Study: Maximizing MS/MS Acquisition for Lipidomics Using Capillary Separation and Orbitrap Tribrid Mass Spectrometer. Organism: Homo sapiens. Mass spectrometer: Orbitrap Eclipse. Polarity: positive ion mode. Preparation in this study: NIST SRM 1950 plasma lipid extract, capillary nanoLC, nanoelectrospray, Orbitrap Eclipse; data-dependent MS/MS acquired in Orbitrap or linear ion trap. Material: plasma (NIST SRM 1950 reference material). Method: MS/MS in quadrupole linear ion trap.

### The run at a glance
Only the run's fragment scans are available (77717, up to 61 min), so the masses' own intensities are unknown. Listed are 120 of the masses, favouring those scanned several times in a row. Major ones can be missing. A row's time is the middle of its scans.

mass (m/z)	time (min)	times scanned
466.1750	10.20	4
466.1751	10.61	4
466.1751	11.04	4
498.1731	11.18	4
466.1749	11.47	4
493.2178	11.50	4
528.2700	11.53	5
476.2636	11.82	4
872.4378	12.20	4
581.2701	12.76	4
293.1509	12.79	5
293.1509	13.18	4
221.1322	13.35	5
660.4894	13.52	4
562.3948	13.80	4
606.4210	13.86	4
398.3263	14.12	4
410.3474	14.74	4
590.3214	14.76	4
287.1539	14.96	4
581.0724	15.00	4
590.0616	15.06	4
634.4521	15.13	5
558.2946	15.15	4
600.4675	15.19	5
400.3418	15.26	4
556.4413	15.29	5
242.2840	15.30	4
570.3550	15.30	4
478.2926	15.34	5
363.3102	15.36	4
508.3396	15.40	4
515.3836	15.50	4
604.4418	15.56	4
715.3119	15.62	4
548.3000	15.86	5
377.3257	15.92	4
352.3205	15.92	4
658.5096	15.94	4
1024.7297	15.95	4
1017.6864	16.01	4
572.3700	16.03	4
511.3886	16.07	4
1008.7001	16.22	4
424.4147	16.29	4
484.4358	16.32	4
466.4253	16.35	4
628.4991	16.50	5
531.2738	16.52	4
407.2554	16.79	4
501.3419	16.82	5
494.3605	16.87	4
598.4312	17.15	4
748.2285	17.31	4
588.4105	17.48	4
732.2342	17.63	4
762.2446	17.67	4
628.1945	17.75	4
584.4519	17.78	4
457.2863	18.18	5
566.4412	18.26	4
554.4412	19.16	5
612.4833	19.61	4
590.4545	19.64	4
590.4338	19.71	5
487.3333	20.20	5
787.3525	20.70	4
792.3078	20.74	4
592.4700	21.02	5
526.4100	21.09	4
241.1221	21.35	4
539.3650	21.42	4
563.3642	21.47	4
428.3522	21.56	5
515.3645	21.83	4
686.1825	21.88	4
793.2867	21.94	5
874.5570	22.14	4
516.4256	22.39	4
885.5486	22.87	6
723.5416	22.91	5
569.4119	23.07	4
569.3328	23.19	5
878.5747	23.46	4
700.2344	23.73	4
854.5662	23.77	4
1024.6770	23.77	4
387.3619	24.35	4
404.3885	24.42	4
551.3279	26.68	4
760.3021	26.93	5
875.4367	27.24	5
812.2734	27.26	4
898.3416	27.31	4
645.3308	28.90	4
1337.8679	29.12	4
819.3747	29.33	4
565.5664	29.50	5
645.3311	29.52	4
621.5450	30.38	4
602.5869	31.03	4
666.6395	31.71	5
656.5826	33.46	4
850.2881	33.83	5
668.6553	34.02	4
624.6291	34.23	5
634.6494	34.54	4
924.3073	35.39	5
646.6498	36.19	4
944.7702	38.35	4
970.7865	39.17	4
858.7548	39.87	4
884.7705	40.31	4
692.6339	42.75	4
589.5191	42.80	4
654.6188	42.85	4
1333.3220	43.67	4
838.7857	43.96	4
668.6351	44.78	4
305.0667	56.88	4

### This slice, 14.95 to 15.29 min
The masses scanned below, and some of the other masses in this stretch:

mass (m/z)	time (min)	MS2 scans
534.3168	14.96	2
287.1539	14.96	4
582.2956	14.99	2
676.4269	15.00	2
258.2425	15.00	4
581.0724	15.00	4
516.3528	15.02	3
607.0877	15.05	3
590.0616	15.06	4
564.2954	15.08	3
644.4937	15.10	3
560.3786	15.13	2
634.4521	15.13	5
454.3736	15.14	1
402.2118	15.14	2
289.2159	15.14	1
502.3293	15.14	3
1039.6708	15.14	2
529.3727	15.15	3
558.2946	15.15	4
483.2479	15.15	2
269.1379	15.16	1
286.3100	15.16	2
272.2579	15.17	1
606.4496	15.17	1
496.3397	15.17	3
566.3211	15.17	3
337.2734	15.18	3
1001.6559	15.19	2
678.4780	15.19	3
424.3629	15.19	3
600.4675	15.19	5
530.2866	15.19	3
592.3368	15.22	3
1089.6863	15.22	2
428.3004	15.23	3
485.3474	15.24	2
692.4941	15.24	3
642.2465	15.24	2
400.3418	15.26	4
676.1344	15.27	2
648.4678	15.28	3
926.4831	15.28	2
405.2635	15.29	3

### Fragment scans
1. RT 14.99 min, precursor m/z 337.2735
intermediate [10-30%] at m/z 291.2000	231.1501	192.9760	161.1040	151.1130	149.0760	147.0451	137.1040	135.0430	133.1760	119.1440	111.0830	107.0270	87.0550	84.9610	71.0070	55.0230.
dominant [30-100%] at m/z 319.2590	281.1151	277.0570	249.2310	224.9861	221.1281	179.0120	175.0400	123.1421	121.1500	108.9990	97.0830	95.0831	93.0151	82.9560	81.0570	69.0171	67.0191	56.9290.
Best ion formula, uncertain: C21H37O3+. Much of the strong signal is not assigned to this ion.

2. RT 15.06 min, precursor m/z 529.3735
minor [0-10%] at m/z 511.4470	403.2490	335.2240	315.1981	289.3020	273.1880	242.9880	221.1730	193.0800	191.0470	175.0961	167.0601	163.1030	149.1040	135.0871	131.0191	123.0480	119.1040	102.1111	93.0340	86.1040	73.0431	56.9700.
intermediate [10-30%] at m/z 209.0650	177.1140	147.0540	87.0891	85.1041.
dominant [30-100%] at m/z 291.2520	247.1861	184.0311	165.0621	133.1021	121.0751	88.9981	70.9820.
Composition C29H53O8+; not identified further. A better scan would help confirm this.

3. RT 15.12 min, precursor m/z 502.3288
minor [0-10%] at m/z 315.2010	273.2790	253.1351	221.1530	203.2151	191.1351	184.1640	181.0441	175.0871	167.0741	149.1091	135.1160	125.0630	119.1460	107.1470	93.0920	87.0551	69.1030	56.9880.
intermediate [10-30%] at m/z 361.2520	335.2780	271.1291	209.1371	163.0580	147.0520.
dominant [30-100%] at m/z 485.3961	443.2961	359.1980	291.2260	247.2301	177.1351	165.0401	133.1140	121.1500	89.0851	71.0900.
Unassigned.

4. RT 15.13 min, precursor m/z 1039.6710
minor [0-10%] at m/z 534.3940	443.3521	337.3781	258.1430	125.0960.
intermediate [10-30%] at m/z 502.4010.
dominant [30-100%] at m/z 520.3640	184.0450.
Best ion formula, uncertain: C52H101N2O14P2+. A better scan would help confirm this.
Peak assignments: 184.0450 C4H10NO7+

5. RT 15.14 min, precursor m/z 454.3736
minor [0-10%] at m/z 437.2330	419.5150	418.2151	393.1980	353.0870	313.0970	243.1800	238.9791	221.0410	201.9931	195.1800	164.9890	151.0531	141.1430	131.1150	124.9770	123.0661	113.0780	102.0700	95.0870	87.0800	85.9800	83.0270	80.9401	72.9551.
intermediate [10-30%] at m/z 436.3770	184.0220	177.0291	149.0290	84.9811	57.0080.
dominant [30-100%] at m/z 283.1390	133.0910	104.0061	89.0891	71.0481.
Composition C23H52NO7+; not identified further. A better scan would help confirm this. Much of the strong signal is not assigned to this ion.

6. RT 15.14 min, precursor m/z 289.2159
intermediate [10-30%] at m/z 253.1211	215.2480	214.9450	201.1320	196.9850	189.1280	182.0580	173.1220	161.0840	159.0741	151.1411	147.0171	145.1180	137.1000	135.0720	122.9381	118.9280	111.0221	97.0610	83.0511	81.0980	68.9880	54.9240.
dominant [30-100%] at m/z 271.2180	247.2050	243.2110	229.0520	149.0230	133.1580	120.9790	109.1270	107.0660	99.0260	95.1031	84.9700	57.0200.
Best ion formula, uncertain: C19H29O2+. Much of the strong signal is not assigned to this ion.

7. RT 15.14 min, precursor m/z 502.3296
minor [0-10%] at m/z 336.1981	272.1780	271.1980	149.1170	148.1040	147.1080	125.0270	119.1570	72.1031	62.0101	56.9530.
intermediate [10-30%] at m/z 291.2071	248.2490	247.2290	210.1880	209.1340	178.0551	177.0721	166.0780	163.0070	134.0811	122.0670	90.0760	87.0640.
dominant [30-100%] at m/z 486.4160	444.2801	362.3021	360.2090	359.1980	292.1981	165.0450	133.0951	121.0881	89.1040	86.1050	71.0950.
Unknown.

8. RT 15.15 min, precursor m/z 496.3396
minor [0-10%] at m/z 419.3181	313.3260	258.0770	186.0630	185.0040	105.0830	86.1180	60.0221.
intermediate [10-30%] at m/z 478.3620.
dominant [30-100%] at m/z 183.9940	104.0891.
Composition C24H51NO7P+; not identified further.

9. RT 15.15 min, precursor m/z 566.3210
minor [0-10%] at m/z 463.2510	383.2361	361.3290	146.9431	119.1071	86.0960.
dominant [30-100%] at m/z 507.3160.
Composition C28H50NNaO7P+; not identified further. A better scan would help confirm this.

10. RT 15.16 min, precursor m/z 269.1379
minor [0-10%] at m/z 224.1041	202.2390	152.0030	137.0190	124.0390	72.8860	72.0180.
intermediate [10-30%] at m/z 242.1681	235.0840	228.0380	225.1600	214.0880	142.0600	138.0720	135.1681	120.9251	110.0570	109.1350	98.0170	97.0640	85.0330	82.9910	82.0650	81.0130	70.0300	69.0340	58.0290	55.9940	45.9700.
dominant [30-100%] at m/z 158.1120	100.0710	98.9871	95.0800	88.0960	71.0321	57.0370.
No annotation.

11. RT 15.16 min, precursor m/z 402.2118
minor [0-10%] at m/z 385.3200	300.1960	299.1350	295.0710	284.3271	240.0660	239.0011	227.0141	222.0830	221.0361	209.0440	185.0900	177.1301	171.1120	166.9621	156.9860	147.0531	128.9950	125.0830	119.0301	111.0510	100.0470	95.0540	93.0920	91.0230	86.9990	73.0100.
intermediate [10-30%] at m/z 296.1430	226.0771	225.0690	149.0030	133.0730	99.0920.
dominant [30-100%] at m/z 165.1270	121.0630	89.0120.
Likely siloxane background ion. A better scan would help confirm this.

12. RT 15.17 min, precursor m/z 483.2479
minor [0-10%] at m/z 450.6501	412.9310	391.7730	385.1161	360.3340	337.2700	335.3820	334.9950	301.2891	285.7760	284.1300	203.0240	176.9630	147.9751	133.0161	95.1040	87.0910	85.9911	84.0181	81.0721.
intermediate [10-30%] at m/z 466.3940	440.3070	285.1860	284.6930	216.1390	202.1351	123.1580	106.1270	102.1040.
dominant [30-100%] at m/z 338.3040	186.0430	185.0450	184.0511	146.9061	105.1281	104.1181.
Best ion formula, uncertain: C23H41NaO7P+. Another ion of the same compound would help confirm this. Much of the strong signal is not assigned to this ion.

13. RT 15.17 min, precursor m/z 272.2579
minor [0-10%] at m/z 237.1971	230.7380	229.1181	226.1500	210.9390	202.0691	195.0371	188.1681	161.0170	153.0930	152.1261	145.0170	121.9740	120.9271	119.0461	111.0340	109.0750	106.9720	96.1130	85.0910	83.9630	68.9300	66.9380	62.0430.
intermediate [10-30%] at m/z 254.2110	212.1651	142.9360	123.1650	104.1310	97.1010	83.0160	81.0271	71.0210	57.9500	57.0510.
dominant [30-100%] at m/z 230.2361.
Best ion formula, uncertain: C16H34NO2+. Much of the strong signal is not assigned to this ion.

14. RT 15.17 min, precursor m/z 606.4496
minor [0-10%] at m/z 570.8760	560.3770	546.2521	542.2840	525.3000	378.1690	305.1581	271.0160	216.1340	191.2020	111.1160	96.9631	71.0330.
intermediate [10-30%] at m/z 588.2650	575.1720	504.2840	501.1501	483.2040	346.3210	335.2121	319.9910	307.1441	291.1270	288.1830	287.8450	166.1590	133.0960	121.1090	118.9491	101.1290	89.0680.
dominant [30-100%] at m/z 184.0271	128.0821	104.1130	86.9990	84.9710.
No confident match or formula.

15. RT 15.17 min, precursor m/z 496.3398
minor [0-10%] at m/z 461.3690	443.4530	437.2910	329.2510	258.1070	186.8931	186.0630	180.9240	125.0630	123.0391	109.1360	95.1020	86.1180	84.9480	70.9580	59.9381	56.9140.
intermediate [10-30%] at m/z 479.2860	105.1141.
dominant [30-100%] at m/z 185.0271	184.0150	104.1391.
Best ion formula, uncertain: C24H51NO7P+. A better scan would help confirm this.

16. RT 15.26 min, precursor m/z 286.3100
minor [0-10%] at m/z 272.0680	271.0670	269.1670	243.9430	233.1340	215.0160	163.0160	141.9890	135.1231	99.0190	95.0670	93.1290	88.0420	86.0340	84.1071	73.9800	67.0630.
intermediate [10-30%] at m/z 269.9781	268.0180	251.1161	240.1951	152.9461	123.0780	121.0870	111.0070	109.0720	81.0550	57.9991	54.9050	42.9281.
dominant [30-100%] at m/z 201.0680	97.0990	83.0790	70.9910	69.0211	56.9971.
Unknown.

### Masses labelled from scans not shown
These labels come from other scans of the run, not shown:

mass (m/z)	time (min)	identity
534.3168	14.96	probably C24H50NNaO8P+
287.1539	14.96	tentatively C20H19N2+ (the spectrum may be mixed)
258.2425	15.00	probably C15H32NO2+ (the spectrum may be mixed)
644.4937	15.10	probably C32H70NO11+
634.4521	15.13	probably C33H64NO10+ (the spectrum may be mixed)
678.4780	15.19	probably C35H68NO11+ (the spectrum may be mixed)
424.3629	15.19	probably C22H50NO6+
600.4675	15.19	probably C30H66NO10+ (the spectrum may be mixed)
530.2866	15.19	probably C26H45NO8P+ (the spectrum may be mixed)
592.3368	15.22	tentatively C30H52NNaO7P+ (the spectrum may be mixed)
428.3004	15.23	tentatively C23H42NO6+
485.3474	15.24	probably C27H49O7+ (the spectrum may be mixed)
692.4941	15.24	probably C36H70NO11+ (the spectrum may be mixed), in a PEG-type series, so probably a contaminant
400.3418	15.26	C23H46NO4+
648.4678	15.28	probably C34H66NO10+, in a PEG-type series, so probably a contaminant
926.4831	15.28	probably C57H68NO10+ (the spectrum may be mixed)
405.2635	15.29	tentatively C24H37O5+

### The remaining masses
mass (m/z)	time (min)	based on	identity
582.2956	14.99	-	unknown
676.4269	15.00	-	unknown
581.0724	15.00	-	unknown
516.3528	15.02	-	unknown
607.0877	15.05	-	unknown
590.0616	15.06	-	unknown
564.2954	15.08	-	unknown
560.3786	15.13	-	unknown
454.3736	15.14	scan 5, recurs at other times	probably C23H52NO7+ (the spectrum may be mixed) (perhaps background, or a peak's tail)
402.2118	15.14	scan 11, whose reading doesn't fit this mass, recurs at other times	unknown (perhaps background, or a peak's tail)
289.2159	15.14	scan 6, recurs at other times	tentatively C19H29O2+ (the spectrum may be mixed) (perhaps background, or a peak's tail)
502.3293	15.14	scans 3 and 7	unknown
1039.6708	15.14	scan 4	tentatively C52H101N2O14P2+
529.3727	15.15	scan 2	probably C29H53O8+
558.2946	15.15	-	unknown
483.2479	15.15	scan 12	tentatively C23H41NaO7P+ (the spectrum may be mixed)
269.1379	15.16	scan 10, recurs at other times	unknown (perhaps background, or a peak's tail)
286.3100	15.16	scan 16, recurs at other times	unknown (perhaps background, or a peak's tail)
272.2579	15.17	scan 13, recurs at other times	tentatively C16H34NO2+ (the spectrum may be mixed) (perhaps background, or a peak's tail)
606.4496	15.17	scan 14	unknown
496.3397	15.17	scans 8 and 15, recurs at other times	probably C24H51NO7P+ (perhaps background, or a peak's tail)
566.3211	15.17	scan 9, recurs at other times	probably C28H50NNaO7P+ (perhaps background, or a peak's tail)
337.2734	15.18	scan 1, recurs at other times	tentatively C21H37O3+ (the spectrum may be mixed) (perhaps background, or a peak's tail)
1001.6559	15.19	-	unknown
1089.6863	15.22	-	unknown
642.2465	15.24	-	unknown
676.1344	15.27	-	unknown